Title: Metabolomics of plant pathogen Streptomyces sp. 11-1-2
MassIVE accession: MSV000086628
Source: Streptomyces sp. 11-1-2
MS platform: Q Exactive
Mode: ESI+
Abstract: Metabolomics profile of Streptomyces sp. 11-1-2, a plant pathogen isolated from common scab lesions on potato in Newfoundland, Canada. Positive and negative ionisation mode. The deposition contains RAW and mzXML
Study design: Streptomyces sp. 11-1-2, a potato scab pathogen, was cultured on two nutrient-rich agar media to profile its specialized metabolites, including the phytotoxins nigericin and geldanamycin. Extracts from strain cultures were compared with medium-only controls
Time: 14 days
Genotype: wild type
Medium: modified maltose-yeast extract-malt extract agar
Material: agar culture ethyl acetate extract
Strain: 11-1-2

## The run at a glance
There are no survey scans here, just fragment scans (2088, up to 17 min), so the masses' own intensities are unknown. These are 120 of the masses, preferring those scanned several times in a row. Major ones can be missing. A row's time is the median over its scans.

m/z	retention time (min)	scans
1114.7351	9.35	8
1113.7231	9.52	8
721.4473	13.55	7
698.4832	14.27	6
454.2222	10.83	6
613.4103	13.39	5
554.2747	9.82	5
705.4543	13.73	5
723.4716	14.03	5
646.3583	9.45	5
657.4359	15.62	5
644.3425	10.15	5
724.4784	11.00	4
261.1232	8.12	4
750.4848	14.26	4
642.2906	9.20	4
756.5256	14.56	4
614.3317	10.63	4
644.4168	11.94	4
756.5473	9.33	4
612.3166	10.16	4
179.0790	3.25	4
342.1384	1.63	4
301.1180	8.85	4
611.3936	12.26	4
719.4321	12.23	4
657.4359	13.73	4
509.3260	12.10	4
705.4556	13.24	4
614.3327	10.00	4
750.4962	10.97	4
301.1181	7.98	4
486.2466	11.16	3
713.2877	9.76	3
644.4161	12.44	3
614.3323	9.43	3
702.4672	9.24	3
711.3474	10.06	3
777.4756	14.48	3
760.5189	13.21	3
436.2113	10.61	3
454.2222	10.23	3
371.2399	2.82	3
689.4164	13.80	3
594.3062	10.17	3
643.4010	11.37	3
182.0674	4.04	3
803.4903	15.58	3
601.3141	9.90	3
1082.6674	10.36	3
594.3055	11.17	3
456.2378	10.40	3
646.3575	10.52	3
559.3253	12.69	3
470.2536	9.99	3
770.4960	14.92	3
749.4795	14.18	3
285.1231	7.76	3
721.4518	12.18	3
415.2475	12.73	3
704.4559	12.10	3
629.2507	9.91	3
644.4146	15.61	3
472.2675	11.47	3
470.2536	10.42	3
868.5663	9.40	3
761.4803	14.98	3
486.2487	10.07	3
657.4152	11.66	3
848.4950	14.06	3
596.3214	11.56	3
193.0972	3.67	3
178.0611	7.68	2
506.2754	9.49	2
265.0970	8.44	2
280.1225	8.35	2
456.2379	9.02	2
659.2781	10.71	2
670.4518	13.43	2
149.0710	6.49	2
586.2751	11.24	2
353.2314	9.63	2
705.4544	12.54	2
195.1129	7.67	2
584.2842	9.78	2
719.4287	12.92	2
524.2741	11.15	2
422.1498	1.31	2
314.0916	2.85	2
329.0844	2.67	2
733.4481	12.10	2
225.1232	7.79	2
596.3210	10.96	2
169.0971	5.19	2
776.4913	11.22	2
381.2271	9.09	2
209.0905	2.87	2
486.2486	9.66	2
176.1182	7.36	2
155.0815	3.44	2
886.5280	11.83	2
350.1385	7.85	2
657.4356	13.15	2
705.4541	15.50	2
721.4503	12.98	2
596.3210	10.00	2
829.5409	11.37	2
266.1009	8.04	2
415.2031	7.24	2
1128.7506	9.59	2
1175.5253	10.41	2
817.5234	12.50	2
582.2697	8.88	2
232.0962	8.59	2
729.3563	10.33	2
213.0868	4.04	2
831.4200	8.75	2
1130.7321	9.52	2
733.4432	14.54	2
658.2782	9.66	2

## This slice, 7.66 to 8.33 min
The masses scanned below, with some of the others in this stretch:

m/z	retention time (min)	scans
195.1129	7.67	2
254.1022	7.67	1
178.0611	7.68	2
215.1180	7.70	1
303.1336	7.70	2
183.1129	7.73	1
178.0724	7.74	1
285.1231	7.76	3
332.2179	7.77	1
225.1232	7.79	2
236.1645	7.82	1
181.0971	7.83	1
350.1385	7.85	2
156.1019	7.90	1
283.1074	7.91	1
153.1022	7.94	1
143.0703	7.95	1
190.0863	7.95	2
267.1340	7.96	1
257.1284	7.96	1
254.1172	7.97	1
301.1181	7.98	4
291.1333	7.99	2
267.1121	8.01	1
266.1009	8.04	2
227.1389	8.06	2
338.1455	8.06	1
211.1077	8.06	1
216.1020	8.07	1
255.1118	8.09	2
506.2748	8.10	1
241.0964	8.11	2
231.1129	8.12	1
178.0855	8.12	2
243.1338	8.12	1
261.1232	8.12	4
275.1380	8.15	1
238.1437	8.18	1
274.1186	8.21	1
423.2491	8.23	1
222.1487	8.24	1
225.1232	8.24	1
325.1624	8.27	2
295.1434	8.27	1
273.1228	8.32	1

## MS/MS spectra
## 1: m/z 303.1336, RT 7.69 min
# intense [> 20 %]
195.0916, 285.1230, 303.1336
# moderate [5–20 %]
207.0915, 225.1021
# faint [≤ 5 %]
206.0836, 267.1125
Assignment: [M+H]+ of C16H18N2O4; best candidate, uncertain: Aspergillspin B, OCC(O)C(O)CC(O)c1nccc2c1[nH]c1ccccc12. Class: Harmala alkaloids.
Chance of each structure for C16H18N2O4 [M+H]+: Aspergillspin B, OCC(O)C(O)CC(O)c1nccc2c1[nH]c1ccccc12 (62%); none of these (38%)
Peak formulas, by exact mass: 195.0916 C13H11N2+; 207.0915 C14H11N2+; 225.1021 C14H13N2O+; 285.1230 C16H17N2O3+; 303.1336 C16H19N2O4+ (precursor)

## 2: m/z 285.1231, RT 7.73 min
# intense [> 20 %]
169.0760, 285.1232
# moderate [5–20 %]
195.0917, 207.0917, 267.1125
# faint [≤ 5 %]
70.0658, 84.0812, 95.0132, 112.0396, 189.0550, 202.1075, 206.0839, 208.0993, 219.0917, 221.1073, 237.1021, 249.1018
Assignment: Comes out with scan 1, and together they fit one molecule, C16H18N2O4, as [M+H]+ there and [M+H-H2O]+ here. The ion is then C16H17N2O3+.
Peak formulas, by exact mass: 95.0132 C5H3O2+; 169.0760 C11H9N2+; 189.0550 C11H9O3+; 195.0917 C13H11N2+; 207.0917 C14H11N2+; 219.0917 C15H11N2+; 221.1073 C15H13N2+; 267.1125 C16H15N2O2+; 285.1232 C16H17N2O3+ (precursor)

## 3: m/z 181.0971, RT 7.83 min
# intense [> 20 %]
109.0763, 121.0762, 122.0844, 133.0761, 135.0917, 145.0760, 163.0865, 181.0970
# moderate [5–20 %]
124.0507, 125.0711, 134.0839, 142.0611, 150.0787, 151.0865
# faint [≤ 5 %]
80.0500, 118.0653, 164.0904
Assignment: Ion formula C9H13N2O2+; adduct and structure open.
Peak formulas, by exact mass: 109.0763 C6H9N2+; 121.0762 C7H9N2+; 122.0844 C7H10N2+•; 125.0711 C6H9N2O+; 133.0761 C8H9N2+; 135.0917 C8H11N2+; 145.0760 C9H9N2+; 150.0787 C8H10N2O+•; 151.0865 C8H11N2O+; 163.0865 C9H11N2O+; 181.0970 C9H13N2O2+ (precursor)

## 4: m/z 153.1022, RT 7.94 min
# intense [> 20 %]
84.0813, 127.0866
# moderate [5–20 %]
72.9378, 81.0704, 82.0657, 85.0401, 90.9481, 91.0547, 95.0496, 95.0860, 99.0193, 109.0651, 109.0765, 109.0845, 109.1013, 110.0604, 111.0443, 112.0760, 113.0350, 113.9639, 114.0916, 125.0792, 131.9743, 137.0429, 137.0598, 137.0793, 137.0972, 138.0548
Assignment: Ion formula C8H13N2O+; adduct and structure open.
Peak formulas, by exact mass: 81.0704 C6H9+; 82.0657 C5H8N+; 84.0813 C5H10N+; 85.0401 C3H5N2O+; 91.0547 C7H7+; 95.0496 C6H7O+; 95.0860 C7H11+; 109.0651 C7H9O+; 109.0765 C6H9N2+; 110.0604 C6H8NO+; 112.0760 C6H10NO+; 114.0916 C6H12NO+; 127.0866 C6H11N2O+

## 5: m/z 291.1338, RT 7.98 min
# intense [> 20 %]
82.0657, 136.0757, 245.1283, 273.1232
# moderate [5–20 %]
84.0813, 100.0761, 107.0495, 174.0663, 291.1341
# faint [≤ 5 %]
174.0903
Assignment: Likely formula C15H18N2O4 ([M+H]+, ion C15H19N2O4+). Class: Carboxylic acids and derivatives.
Peak formulas, by exact mass: 82.0657 C5H8N+; 84.0813 C5H10N+; 100.0761 C5H10NO+; 107.0495 C7H7O+; 136.0757 C8H10NO+; 245.1283 C14H17N2O2+; 273.1232 C15H17N2O3+; 291.1341 C15H19N2O4+ (precursor)

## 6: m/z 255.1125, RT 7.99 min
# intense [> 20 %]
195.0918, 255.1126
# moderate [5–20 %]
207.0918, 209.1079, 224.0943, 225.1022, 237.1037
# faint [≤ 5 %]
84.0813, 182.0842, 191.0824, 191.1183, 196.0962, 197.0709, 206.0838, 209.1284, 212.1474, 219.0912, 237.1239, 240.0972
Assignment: Likely formula C15H14N2O2 ([M+H]+, ion C15H15N2O2+).
Chance of each structure: 3-benzo[g]quinoxalin-3-ylpropane-1,2-diol, OCC(O)Cc1cnc2cc3ccccc3cc2n1 as [M+H]+ (12%); 4-(9H-Pyrido[3,4-b]indol-1-yl)-1,2,4-butanetriol, OCC(O)CC(O)c1nccc2c1[nH]c1ccccc12 as [M+H-H2O]+ (3%); none of these (85%)
Peak formulas, by exact mass: 84.0813 C5H10N+; 191.0824 C10H11N2O2+; 195.0918 C13H11N2+; 197.0709 C12H9N2O+; 207.0918 C14H11N2+; 209.1079 C14H13N2+; 224.0943 C14H12N2O+•; 225.1022 C14H13N2O+; 255.1126 C15H15N2O2+ (precursor)

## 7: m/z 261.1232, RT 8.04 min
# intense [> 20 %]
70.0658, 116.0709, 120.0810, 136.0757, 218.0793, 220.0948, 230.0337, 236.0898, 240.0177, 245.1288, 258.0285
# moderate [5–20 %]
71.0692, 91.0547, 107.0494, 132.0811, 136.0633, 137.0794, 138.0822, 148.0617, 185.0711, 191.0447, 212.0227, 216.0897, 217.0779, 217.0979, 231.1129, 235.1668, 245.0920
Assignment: Likely formula C14H16N2O3 ([M+H]+, ion C14H17N2O3+).
Chance of each structure for C14H16N2O3 [M+H]+: cyclo(tyrosyl-prolyl), O=C1NC(Cc2ccc(O)cc2)C(=O)N2CCCC12 (10%); O=C1NC(Cc2ccccc2)C(=O)N2CCC(O)C12 (4%); 3S-hydroxylcyclo(S-Pro-S-Phe), O=C1NC(Cc2ccccc2)C(=O)N2C(O)CCC12 (3%); none of these (83%)
Peak formulas, by exact mass: 70.0658 C4H8N+; 91.0547 C7H7+; 107.0494 C7H7O+; 116.0709 C5H10NO2+; 120.0810 C8H10N+; 132.0811 C9H10N+; 136.0757 C8H10NO+; 185.0711 C11H9N2O+; 191.0447 C9H7N2O3+; 217.0979 C12H13N2O2+; 231.1129 C13H15N2O2+; 245.0920 C13H13N2O3+

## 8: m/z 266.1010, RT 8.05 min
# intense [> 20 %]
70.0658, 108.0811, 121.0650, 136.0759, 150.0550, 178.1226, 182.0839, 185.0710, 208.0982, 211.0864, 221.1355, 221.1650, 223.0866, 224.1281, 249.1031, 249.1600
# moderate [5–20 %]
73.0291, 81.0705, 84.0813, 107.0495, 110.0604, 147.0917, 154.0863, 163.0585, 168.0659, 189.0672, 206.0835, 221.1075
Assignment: Fragments with one fitting formula: 168.0659 C8H10NO3+, 154.0863 C8H12NO2+, 147.0917 C9H11N2+, 136.0759 C8H10NO+, 121.0650 C8H9O+, 110.0604 C6H8NO+, 108.0811 C7H10N+, 107.0495 C7H7O+, 84.0813 C5H10N+, 81.0705 C6H9+, 73.0291 C3H5O2+. Possible markers: 136.0759 (tyrosine immonium). No formula scored well. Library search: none.

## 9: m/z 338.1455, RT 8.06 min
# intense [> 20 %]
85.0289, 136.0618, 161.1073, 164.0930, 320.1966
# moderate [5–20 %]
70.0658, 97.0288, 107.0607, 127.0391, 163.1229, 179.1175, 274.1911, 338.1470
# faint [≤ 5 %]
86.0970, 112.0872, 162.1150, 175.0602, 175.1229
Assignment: Likely formula C14H19N5O5 ([M+H]+, ion C14H20N5O5+). Class: Purine nucleosides.
Peak formulas, by exact mass: 70.0658 C4H8N+; 85.0289 C4H5O2+; 86.0970 C5H12N+; 97.0288 C5H5O2+; 107.0607 C6H7N2+; 127.0391 C6H7O3+; 136.0618 C5H6N5+; 161.1073 C10H13N2+; 163.1229 C10H15N2+; 175.0602 C7H11O5+; 175.1229 C11H15N2+; 179.1175 C10H15N2O+; 338.1470 C14H20N5O5+ (precursor)

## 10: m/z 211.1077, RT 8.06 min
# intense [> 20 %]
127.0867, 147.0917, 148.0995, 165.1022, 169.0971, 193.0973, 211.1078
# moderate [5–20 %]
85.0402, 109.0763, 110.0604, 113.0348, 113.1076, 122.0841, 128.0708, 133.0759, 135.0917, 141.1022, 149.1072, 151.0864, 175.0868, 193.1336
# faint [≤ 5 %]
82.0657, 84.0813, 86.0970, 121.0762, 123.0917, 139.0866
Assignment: Likely formula C10H14N2O3 ([M+H]+, ion C10H15N2O3+).
Peak formulas, by exact mass: 85.0402 C3H5N2O+; 109.0763 C6H9N2+; 110.0604 C6H8NO+; 113.0348 C4H5N2O2+; 113.1076 C6H13N2+; 122.0841 C7H10N2+•; 127.0867 C6H11N2O+; 128.0708 C6H10NO2+; 133.0759 C8H9N2+; 135.0917 C8H11N2+; 139.0866 C7H11N2O+; 141.1022 C7H13N2O+; 147.0917 C9H11N2+; 148.0995 C9H12N2+•; 149.1072 C9H13N2+; 151.0864 C8H11N2O+; 165.1022 C9H13N2O+; 169.0971 C8H13N2O2+; 175.0868 C10H11N2O+; 193.0973 C10H13N2O2+; 211.1078 C10H15N2O3+ (precursor)

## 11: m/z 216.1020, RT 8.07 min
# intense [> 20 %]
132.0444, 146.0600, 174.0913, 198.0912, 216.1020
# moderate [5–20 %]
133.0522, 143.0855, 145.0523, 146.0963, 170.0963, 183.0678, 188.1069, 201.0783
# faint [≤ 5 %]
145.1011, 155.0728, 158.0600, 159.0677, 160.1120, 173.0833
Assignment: Ion formula C13H14NO2+; adduct and structure open.
Peak formulas, by exact mass: 132.0444 C8H6NO+; 133.0522 C8H7NO+•; 143.0855 C11H11+; 145.1011 C11H13+; 146.0600 C9H8NO+; 146.0963 C10H12N+; 160.1120 C11H14N+; 170.0963 C12H12N+; 174.0913 C11H12NO+; 183.0678 C12H9NO+•; 188.1069 C12H14NO+; 198.0912 C13H12NO+; 201.0783 C12H11NO2+•; 216.1020 C13H14NO2+ (precursor)

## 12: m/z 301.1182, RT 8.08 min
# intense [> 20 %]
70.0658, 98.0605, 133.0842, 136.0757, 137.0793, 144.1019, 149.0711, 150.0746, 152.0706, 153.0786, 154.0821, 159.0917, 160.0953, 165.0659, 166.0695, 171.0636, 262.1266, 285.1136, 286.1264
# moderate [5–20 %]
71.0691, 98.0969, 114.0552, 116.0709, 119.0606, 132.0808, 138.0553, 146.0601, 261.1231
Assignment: Ion formula C16H17N2O4+; adduct and structure open. This scan alone may not settle the call.

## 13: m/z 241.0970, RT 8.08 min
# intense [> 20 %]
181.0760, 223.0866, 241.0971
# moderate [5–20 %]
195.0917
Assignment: Likely formula C14H12N2O2 ([M+H]+, ion C14H13N2O2+).
Chance of each structure for C14H12N2O2 [M+H]+: O=C(O)CCc1nccc2c1[nH]c1ccccc12 (15%); none of these (85%)
Peak formulas, by exact mass: 181.0760 C12H9N2+; 195.0917 C13H11N2+; 223.0866 C14H11N2O+; 241.0971 C14H13N2O2+ (precursor)

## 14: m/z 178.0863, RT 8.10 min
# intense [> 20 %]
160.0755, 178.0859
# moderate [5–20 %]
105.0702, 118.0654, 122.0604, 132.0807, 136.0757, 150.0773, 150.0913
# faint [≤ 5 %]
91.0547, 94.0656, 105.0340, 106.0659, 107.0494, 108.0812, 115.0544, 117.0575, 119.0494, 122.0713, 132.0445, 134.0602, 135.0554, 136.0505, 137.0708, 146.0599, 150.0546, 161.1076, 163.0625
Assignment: Ion formula C10H12NO2+; adduct and structure open.
Peak formulas, by exact mass: 91.0547 C7H7+; 94.0656 C6H8N+; 105.0340 C7H5O+; 105.0702 C8H9+; 106.0659 C7H8N+; 107.0494 C7H7O+; 108.0812 C7H10N+; 115.0544 C9H7+; 118.0654 C8H8N+; 119.0494 C8H7O+; 122.0604 C7H8NO+; 132.0445 C8H6NO+; 132.0807 C9H10N+; 134.0602 C8H8NO+; 136.0757 C8H10NO+; 146.0599 C9H8NO+; 150.0546 C8H8NO2+; 150.0913 C9H12NO+; 160.0755 C10H10NO+; 163.0625 C9H9NO2+•; 178.0859 C10H12NO2+ (precursor)

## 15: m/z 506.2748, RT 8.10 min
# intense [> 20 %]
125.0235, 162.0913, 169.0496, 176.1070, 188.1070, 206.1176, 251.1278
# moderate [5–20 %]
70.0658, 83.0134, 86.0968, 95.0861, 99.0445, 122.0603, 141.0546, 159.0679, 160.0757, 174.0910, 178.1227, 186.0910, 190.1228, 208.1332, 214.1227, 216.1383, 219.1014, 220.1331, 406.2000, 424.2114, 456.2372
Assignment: Likely formula C27H39NO8 ([M+H]+, ion C27H40NO8+).
Peak formulas, by exact mass: 70.0658 C4H8N+; 83.0134 C4H3O2+; 86.0968 C5H12N+; 95.0861 C7H11+; 99.0445 C5H7O2+; 122.0603 C7H8NO+; 125.0235 C6H5O3+; 141.0546 C7H9O3+; 160.0757 C10H10NO+; 162.0913 C10H12NO+; 169.0496 C8H9O4+; 174.0910 C11H12NO+; 176.1070 C11H14NO+; 178.1227 C11H16NO+; 186.0910 C12H12NO+; 188.1070 C12H14NO+; 190.1228 C12H16NO+; 206.1176 C12H16NO2+; 208.1332 C12H18NO2+; 214.1227 C14H16NO+; 216.1383 C14H18NO+; 219.1014 C13H15O3+; 220.1331 C13H18NO2+; 251.1278 C14H19O4+; 406.2000 C22H30O7+•; 424.2114 C25H30NO5+

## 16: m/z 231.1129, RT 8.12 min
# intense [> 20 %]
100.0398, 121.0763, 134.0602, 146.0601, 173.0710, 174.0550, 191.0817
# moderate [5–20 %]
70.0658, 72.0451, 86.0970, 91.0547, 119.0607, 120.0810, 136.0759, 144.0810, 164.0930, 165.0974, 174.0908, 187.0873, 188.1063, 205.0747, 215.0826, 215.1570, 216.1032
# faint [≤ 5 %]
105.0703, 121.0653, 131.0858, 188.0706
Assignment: Ion formula probably C13H15N2O2+.
Peak formulas, by exact mass: 70.0658 C4H8N+; 72.0451 C3H6NO+; 91.0547 C7H7+; 100.0398 C4H6NO2+; 105.0703 C8H9+; 119.0607 C7H7N2+; 120.0810 C8H10N+; 121.0763 C7H9N2+; 131.0858 C10H11+; 134.0602 C8H8NO+; 136.0759 C8H10NO+; 144.0810 C10H10N+; 146.0601 C9H8NO+; 173.0710 C10H9N2O+; 174.0550 C10H8NO2+; 174.0908 C11H12NO+; 187.0873 C11H11N2O+; 188.0706 C11H10NO2+; 191.0817 C10H11N2O2+; 215.0826 C12H11N2O2+

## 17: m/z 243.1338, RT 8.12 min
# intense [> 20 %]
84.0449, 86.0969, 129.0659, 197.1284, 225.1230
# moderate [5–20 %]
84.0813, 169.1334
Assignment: Likely formula C11H18N2O4 ([M+H]+, ion C11H19N2O4+). Class: Carboxylic acids and derivatives.
Chance of each structure for C11H18N2O4 [M+H]+: 3-(5-butan-2-yl-3,6-dioxopiperazin-2-yl)propanoic acid, CCC(C)C1NC(=O)C(CCC(=O)O)NC1=O (4%); PyroglutamylIsoleucine, CCC(C)C(NC(=O)C1CCC(=O)N1)C(=O)O (4%); Pyroglutamylleucine, CC(C)CC(NC(=O)C1CCC(=O)N1)C(=O)O (4%); none of these (88%)
Peak formulas, by exact mass: 84.0449 C4H6NO+; 84.0813 C5H10N+; 86.0969 C5H12N+; 129.0659 C5H9N2O2+; 169.1334 C9H17N2O+; 197.1284 C10H17N2O2+; 225.1230 C11H17N2O3+

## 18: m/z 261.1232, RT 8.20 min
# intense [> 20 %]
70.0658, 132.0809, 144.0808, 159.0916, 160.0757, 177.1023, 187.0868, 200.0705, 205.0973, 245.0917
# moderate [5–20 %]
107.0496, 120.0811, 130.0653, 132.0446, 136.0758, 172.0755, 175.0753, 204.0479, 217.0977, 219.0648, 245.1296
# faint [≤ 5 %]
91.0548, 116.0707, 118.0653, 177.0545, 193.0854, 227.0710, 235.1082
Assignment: Likely formula C14H16N2O3 ([M+H]+, ion C14H17N2O3+).
Peak formulas, by exact mass: 70.0658 C4H8N+; 91.0548 C7H7+; 107.0496 C7H7O+; 116.0707 C5H10NO2+; 118.0653 C8H8N+; 120.0811 C8H10N+; 130.0653 C9H8N+; 132.0446 C8H6NO+; 132.0809 C9H10N+; 136.0758 C8H10NO+; 144.0808 C10H10N+; 159.0916 C10H11N2+; 160.0757 C10H10NO+; 172.0755 C11H10NO+; 175.0753 C11H11O2+; 177.0545 C10H9O3+; 177.1023 C10H13N2O+; 187.0868 C11H11N2O+; 193.0854 C11H13O3+; 200.0705 C12H10NO2+; 205.0973 C11H13N2O2+; 217.0977 C12H13N2O2+; 235.1082 C12H15N2O3+; 245.0917 C13H13N2O3+

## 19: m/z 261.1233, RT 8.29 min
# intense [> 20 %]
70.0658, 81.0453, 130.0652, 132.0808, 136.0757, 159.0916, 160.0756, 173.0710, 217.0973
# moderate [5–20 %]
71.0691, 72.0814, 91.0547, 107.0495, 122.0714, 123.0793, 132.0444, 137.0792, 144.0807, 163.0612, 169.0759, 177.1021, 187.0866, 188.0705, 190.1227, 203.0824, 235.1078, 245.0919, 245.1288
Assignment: Likely formula C14H16N2O3 ([M+H]+, ion C14H17N2O3+).
Peak formulas, by exact mass: 70.0658 C4H8N+; 72.0814 C4H10N+; 81.0453 C4H5N2+; 91.0547 C7H7+; 107.0495 C7H7O+; 130.0652 C9H8N+; 132.0444 C8H6NO+; 132.0808 C9H10N+; 136.0757 C8H10NO+; 144.0807 C10H10N+; 159.0916 C10H11N2+; 160.0756 C10H10NO+; 169.0759 C11H9N2+; 173.0710 C10H9N2O+; 177.1021 C10H13N2O+; 187.0866 C11H11N2O+; 188.0705 C11H10NO2+; 190.1227 C12H16NO+; 203.0824 C11H11N2O2+; 217.0973 C12H13N2O2+; 235.1078 C12H15N2O3+; 245.0919 C13H13N2O3+

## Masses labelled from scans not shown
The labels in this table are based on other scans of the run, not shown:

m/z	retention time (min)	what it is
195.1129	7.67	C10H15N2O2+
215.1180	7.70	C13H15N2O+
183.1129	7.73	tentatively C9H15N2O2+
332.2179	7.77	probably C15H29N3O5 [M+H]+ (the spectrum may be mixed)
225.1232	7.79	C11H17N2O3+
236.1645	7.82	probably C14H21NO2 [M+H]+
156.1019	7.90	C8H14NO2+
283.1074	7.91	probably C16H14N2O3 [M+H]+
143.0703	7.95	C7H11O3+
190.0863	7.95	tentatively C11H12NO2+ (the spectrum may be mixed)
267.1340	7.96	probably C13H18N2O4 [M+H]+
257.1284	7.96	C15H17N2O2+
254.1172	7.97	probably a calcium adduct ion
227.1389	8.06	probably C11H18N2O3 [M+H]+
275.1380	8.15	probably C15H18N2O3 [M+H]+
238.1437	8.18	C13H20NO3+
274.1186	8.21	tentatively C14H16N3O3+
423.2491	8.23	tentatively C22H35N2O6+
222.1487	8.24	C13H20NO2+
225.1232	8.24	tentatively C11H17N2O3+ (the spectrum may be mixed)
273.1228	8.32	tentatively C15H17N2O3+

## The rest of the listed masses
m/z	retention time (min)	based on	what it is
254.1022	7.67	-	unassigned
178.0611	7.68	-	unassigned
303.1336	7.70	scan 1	tentatively Aspergillspin B, C16H18N2O4 [M+H]+
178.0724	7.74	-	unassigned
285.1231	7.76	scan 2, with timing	probably [M+H-H2O]+ of the molecule that gives 303.1336 (tentatively Aspergillspin B)
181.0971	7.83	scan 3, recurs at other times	C9H13N2O2+ (perhaps background, or a peak's tail)
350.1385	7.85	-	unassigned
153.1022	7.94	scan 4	C8H13N2O+
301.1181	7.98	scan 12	probably C16H17N2O4+
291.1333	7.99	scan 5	probably C15H18N2O4 [M+H]+
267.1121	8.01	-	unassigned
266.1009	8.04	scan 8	unassigned
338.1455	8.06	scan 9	probably C14H19N5O5 [M+H]+
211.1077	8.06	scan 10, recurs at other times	probably C10H14N2O3 [M+H]+ (perhaps background, or a peak's tail)
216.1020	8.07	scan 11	C13H14NO2+
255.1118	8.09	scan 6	probably C15H14N2O2 [M+H]+
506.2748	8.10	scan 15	probably C27H39NO8 [M+H]+
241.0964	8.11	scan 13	probably C14H12N2O2 [M+H]+
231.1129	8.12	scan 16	tentatively C13H15N2O2+
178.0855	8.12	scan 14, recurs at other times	C10H12NO2+ (perhaps background, or a peak's tail)
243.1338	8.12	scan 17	probably C11H18N2O4 [M+H]+
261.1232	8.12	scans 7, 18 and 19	probably C14H16N2O3 [M+H]+
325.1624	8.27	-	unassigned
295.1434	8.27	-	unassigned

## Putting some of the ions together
- At 7.70 min, 2 masses probably come from one molecule, tentatively Aspergillspin B (C16H18N2O4): 303.1336 [M+H]+ and 285.1231 [M+H-H2O]+.